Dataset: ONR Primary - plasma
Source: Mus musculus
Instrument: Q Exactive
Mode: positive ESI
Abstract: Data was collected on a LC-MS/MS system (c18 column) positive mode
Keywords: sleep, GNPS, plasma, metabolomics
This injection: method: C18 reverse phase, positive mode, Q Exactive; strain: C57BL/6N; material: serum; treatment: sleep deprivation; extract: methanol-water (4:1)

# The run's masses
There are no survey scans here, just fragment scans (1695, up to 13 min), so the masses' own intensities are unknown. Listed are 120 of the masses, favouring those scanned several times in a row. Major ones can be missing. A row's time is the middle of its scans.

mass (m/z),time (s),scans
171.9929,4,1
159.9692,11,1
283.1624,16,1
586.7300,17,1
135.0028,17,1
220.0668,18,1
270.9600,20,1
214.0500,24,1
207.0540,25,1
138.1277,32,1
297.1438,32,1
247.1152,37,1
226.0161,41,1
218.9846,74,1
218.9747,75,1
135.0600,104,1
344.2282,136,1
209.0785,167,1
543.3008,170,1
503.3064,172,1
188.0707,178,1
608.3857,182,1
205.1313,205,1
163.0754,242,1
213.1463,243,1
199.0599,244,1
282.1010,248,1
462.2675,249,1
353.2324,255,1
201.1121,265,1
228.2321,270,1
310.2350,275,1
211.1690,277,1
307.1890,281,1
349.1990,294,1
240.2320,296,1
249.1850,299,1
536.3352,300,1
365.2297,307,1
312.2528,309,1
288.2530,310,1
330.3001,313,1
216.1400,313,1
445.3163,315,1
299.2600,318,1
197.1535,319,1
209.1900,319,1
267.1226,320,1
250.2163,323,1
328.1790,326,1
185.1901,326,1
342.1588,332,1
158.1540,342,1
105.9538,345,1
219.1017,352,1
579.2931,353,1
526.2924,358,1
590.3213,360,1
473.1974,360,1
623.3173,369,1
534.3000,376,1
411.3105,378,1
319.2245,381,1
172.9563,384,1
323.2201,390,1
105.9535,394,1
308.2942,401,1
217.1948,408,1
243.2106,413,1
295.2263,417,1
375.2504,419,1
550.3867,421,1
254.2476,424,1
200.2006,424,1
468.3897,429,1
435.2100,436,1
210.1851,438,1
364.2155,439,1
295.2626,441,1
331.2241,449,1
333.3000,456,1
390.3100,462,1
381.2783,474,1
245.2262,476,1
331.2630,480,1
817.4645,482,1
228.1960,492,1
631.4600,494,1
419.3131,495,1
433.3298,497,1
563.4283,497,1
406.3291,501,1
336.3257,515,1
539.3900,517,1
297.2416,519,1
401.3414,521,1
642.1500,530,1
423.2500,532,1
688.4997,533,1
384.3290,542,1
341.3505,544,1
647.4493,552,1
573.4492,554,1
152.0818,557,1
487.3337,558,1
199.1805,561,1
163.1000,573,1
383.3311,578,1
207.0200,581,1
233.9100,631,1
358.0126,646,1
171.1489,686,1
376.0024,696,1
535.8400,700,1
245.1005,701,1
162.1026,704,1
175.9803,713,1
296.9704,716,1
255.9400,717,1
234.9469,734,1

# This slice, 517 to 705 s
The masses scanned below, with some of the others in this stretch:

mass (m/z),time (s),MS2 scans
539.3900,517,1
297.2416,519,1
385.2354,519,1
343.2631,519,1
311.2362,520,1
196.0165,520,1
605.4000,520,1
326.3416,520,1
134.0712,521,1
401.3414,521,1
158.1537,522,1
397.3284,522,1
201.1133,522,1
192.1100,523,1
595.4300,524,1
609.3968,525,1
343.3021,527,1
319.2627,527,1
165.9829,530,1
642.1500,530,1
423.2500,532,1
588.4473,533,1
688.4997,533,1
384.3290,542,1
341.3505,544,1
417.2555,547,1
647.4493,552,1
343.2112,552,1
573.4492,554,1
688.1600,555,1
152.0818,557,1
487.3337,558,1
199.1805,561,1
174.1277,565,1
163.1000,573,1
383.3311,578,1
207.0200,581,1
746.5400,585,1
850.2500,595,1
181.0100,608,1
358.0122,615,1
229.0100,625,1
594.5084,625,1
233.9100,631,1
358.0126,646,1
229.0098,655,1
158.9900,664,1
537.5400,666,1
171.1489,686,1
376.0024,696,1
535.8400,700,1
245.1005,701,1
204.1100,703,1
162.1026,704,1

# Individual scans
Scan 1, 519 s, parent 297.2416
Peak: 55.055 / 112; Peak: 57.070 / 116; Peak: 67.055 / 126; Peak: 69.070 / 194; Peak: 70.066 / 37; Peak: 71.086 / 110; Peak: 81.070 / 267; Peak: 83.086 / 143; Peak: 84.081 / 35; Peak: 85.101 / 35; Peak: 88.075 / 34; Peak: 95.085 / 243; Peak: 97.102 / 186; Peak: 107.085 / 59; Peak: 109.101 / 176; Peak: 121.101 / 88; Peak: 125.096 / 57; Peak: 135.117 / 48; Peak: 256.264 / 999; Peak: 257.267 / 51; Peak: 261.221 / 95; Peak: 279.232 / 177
Composition C18H33O3+; not identified further.
Peak formulas, by exact mass: 55.055 C4H7+; 57.070 C4H9+; 67.055 C5H7+; 69.070 C5H9+; 71.086 C5H11+; 81.070 C6H9+; 83.086 C6H11+; 95.085 C7H11+; 97.102 C7H13+; 107.085 C8H11+; 109.101 C8H13+; 121.101 C9H13+; 125.096 C8H13O+; 135.117 C10H15+; 261.221 C18H29O+; 279.232 C18H31O2+

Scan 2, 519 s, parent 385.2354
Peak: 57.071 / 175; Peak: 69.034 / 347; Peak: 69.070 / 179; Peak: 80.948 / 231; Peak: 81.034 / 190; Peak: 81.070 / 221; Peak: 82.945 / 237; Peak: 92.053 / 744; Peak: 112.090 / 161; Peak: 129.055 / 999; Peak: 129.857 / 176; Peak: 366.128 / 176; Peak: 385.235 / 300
Tentatively Diheptyl phthalate, CCCCCCCOC(=O)c1ccccc1C(=O)OCCCCCCC or a related isomer (C22H34O4, [M+Na]+). Likely class: Benzene and substituted derivatives. This ion alone may not settle the call.
Peak formulas, by exact mass: 57.071 C4H9+; 69.034 C4H5O+; 69.070 C5H9+; 81.034 C5H5O+; 81.070 C6H9+; 129.055 C6H9O3+; 385.235 C22H34NaO4+ precursor

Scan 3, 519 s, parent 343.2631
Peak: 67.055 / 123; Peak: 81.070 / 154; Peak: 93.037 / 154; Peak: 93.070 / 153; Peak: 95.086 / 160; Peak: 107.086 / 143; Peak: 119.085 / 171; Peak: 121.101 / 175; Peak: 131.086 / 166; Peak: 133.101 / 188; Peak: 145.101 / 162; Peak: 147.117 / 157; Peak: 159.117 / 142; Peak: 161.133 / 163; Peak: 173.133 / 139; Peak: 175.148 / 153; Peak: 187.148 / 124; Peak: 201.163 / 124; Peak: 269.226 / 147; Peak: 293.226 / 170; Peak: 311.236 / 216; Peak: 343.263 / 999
Tentatively the lipid FA 22:6 methyl ester (C23H34O2, [M+H]+).
Peak formulas, by exact mass: 67.055 C5H7+; 81.070 C6H9+; 93.070 C7H9+; 95.086 C7H11+; 107.086 C8H11+; 119.085 C9H11+; 121.101 C9H13+; 131.086 C10H11+; 133.101 C10H13+; 145.101 C11H13+; 147.117 C11H15+; 159.117 C12H15+; 161.133 C12H17+; 173.133 C13H17+; 175.148 C13H19+; 187.148 C14H19+; 201.163 C15H21+; 269.226 C20H29+; 293.226 C22H29+; 311.236 C22H31O+; 343.263 C23H35O2+ precursor

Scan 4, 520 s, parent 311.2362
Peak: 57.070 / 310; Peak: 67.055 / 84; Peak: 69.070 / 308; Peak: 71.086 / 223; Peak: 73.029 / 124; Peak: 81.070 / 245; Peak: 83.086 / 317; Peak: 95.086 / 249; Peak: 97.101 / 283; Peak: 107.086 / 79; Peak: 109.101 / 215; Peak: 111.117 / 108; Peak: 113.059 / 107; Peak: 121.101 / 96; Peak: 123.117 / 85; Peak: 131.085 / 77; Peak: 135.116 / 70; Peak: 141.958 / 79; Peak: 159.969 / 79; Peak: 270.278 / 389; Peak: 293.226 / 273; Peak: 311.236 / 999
Composition C22H31O+; not identified further. Possibly formed in the source.
Peak formulas, by exact mass: 57.070 C4H9+; 67.055 C5H7+; 69.070 C5H9+; 71.086 C5H11+; 81.070 C6H9+; 83.086 C6H11+; 95.086 C7H11+; 97.101 C7H13+; 107.086 C8H11+; 109.101 C8H13+; 111.117 C8H15+; 121.101 C9H13+; 123.117 C9H15+; 131.085 C10H11+; 135.116 C10H15+; 293.226 C22H29+; 311.236 C22H31O+ precursor

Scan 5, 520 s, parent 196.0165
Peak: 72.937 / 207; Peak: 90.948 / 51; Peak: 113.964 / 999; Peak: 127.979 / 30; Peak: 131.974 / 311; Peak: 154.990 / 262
Reads as inorganic or metal-containing ion.

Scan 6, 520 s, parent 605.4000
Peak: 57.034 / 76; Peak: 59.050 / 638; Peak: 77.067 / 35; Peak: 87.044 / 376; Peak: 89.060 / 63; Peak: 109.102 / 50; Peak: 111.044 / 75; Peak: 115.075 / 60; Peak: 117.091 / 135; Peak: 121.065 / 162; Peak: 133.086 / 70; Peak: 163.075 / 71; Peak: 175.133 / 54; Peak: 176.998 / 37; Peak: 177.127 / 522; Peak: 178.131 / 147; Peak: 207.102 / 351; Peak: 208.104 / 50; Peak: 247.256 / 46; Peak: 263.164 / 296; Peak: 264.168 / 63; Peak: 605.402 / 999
Ion formula probably C33H58NaO8+. This ion alone may not settle the call.
Peak formulas, by exact mass: 57.034 C3H5O+; 59.050 C3H7O+; 87.044 C4H7O2+; 109.102 C8H13+; 111.044 C6H7O2+; 115.075 C6H11O2+; 117.091 C6H13O2+; 121.065 C8H9O+; 163.075 C10H11O2+; 175.133 C9H19O3+; 177.127 C12H17O+; 207.102 C12H15O3+; 263.164 C16H23O3+; 605.402 C33H58NaO8+ precursor

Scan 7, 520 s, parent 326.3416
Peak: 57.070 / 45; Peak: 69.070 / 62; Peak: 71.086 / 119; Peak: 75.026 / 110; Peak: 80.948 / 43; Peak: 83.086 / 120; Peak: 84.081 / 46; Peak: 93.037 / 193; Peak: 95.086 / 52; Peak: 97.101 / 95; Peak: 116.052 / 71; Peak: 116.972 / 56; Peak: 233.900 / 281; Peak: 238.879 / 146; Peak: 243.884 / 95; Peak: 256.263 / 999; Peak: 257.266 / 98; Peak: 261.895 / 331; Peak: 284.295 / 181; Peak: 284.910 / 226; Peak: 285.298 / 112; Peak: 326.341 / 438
Ion formula probably C21H44NO+.
Peak formulas, by exact mass: 57.070 C4H9+; 69.070 C5H9+; 71.086 C5H11+; 83.086 C6H11+; 84.081 C5H10N+; 95.086 C7H11+; 97.101 C7H13+; 256.263 C16H34NO+; 284.295 C18H38NO+; 326.341 C21H44NO+ precursor

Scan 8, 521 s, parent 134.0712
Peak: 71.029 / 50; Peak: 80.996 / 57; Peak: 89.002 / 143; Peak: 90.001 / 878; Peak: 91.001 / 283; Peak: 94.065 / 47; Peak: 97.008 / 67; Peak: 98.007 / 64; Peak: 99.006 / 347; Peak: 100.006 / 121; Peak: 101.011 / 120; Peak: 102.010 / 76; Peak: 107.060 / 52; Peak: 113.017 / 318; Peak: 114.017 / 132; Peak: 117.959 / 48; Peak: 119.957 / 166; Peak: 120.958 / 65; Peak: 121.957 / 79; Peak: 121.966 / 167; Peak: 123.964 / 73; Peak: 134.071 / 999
Ion formula probably C7H8N3+. Possibly formed in the source. Some main peaks are unassigned, so the spectrum may be mixed.

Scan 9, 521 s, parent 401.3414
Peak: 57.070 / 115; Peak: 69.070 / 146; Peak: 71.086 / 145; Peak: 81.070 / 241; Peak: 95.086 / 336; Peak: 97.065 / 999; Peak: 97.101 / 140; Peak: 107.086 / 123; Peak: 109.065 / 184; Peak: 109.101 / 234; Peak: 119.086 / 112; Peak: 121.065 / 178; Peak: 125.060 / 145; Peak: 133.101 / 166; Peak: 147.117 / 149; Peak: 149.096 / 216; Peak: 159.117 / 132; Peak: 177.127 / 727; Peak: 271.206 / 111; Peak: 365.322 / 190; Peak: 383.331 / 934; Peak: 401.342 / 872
[M+H]+ of C27H44O2; best candidate, uncertain: 7-alpha-hydroxy-4-cholesten-3-one, CC(C)CCCC(C)C1CCC2C3C(O)CC4=CC(=O)CCC4(C)C3CCC12C. Likely class: Steroids and steroid derivatives.
Possible structures for C27H44O2 [M+H]+ (probability): 7-alpha-hydroxy-4-cholesten-3-one, CC(C)CCCC(C)C1CCC2C3C(O)CC4=CC(=O)CCC4(C)C3CCC12C: 0.53; CC(C)CCCC(C)C1CC(O)C2C3CC=C4CC(=O)CCC4(C)C3CCC12C: 0.08; CC(C)CCCC(C)C1CCC2C3CC(O)C4=CC(=O)CCC4(C)C3CCC12C: 0.06; CC(C)CCCC(C)C1CCC2C3CCC4=CC(=O)CCC4(C)C3C(O)CC12C: 0.05; CC(C)CCCC(C)C1CCC2C3CCC4=CC(=O)CC(O)C4(C)C3CCC12C: 0.04; not listed: 0.24
Peak formulas, by exact mass: 57.070 C4H9+; 69.070 C5H9+; 71.086 C5H11+; 81.070 C6H9+; 95.086 C7H11+; 97.065 C6H9O+; 97.101 C7H13+; 107.086 C8H11+; 109.065 C7H9O+; 109.101 C8H13+; 119.086 C9H11+; 121.065 C8H9O+; 125.060 C7H9O2+; 133.101 C10H13+; 147.117 C11H15+; 149.096 C10H13O+; 159.117 C12H15+; 177.127 C12H17O+; 271.206 C19H27O+; 383.331 C27H43O+; 401.342 C27H45O2+ precursor

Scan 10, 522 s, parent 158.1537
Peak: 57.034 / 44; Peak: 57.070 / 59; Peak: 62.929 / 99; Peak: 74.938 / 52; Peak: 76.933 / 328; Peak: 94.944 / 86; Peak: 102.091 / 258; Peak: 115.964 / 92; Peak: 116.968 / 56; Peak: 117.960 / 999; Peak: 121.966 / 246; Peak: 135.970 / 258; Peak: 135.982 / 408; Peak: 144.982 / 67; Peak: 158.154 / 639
Likely formula C9H19NO ([M+H]+, ion C9H20NO+). Some main peaks are unassigned, so the spectrum may be mixed.

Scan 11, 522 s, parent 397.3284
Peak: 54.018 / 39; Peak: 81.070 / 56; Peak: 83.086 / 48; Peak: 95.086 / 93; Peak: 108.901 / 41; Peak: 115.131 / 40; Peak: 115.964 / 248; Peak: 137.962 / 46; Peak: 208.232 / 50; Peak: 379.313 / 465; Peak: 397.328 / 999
Ion formula probably C22H46NaO4+. This ion alone may not settle the call.

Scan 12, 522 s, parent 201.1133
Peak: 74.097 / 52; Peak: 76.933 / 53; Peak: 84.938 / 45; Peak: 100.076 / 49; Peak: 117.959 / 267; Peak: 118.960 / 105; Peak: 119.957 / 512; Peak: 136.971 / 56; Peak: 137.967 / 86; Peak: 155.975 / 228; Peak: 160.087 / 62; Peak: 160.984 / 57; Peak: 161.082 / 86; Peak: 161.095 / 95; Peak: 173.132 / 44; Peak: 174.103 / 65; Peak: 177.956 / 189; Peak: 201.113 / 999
Reads as inorganic or metal-containing ion.

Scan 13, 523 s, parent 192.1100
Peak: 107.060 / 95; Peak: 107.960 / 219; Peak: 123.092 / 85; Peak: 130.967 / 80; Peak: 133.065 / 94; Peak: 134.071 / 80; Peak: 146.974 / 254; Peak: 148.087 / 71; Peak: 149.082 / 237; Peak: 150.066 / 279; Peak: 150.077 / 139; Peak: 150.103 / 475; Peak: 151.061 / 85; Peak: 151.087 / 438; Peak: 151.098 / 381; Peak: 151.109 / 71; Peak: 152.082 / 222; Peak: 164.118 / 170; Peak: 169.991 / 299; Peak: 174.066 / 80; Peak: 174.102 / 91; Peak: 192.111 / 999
By mass alone: 151.098 C7H11N4+, 150.103 C8H12N3+, 149.082 C7H9N4+, 134.071 C7H8N3+, 123.092 C7H11N2+.

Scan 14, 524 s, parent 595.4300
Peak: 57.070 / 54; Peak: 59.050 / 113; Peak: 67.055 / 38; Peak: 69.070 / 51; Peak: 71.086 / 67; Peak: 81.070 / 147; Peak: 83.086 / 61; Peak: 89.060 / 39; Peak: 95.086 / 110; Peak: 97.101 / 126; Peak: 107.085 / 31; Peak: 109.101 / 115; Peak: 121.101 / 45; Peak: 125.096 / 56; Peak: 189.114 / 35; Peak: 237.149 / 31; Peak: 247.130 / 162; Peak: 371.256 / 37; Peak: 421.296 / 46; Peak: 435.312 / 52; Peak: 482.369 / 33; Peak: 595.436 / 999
By mass alone: 121.101 C9H13+, 109.101 C8H13+, 107.085 C8H11+, 97.101 C7H13+, 95.086 C7H11+, 89.060 C4H9O2+, 83.086 C6H11+, 81.070 C6H9+, 71.086 C5H11+, 69.070 C5H9+, 67.055 C5H7+, 59.050 C3H7O+, 57.070 C4H9+. Often a marker: 89.060 (polyethylene glycol unit); isomers are possible.

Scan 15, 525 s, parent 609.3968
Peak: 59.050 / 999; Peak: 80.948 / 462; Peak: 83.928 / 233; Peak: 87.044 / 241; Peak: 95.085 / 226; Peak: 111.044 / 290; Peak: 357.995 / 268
Ion formula probably C32H58NaO9+. This ion alone may not settle the call.
Peak formulas, by exact mass: 59.050 C3H7O+; 87.044 C4H7O2+; 95.085 C7H11+; 111.044 C6H7O2+

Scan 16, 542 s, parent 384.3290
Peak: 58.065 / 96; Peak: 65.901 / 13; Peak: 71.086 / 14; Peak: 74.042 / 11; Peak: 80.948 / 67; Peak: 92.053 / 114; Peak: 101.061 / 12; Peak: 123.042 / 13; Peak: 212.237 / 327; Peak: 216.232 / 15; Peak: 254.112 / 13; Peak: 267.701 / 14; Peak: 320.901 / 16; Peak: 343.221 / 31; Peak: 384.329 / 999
By mass alone: 58.065 C3H8N+. Candidate ion formulas, none certain: C23H46NOS+, score 0.33.

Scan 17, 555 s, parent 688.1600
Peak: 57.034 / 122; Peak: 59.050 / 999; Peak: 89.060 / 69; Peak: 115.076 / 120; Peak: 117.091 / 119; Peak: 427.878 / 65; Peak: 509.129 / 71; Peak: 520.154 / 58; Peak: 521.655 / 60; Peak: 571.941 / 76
By mass alone: 117.091 C6H13O2+, 115.076 C6H11O2+, 89.060 C4H9O2+, 59.050 C3H7O+, 57.034 C3H5O+.

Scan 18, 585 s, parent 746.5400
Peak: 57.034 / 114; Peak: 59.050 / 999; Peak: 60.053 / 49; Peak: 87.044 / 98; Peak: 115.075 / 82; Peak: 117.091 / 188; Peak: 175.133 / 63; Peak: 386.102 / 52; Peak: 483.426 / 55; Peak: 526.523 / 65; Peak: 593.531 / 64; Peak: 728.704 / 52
By mass alone: 117.091 C6H13O2+, 115.075 C6H11O2+, 87.044 C4H7O2+, 59.050 C3H7O+, 57.034 C3H5O+.

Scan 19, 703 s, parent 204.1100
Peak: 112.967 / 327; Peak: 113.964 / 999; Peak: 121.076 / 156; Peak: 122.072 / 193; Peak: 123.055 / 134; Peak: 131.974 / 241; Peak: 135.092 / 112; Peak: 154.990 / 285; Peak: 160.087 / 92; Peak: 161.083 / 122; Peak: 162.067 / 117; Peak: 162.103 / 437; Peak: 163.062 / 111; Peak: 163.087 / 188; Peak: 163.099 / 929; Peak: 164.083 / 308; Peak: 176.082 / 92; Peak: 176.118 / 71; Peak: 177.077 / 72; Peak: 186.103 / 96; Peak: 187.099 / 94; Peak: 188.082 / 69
By mass alone: 162.103 C9H12N3+, 160.087 C9H10N3+, 135.092 C8H11N2+, 123.055 C6H7N2O+, 121.076 C7H9N2+.

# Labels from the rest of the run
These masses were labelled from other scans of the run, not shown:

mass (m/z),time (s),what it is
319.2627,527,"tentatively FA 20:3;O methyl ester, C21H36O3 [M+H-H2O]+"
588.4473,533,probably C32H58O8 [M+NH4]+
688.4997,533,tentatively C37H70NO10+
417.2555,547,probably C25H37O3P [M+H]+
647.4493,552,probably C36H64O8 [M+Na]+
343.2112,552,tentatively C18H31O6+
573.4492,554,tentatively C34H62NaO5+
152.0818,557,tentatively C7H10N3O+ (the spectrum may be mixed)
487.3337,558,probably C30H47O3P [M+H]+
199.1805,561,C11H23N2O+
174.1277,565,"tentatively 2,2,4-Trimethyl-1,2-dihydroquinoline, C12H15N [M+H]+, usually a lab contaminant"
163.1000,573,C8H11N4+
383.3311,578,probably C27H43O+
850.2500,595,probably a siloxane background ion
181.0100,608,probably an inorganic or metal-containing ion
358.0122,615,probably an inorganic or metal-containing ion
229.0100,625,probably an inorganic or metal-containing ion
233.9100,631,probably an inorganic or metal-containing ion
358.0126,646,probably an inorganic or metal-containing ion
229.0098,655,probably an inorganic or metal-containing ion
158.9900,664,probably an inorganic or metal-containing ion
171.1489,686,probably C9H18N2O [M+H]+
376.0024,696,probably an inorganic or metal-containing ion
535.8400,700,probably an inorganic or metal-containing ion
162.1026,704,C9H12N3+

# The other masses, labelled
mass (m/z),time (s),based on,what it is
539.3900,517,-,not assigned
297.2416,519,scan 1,C18H33O3+
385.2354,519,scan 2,"tentatively Diheptyl phthalate or an isomer, C22H34O4 [M+Na]+, usually a lab contaminant"
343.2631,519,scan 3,"tentatively FA 22:6 methyl ester, C23H34O2 [M+H]+"
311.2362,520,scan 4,C22H31O+
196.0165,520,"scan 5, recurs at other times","probably an inorganic or metal-containing ion (perhaps background, or a peak's tail)"
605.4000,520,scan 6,tentatively C33H58NaO8+
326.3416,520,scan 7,tentatively C21H44NO+
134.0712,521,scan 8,tentatively C7H8N3+ (the spectrum may be mixed)
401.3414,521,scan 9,"tentatively 7-alpha-hydroxy-4-cholesten-3-one, C27H44O2 [M+H]+"
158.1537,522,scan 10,probably C9H19NO [M+H]+ (the spectrum may be mixed)
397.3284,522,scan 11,tentatively C22H46NaO4+
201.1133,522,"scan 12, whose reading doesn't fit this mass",not assigned
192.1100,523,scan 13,not assigned
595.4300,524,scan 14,not assigned
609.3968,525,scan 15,tentatively C32H58NaO9+
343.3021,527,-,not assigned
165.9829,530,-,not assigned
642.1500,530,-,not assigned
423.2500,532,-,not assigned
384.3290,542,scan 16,not assigned
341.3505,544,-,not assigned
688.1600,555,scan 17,not assigned
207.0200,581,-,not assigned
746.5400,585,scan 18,not assigned
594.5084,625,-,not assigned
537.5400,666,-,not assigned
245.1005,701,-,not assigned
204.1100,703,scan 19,not assigned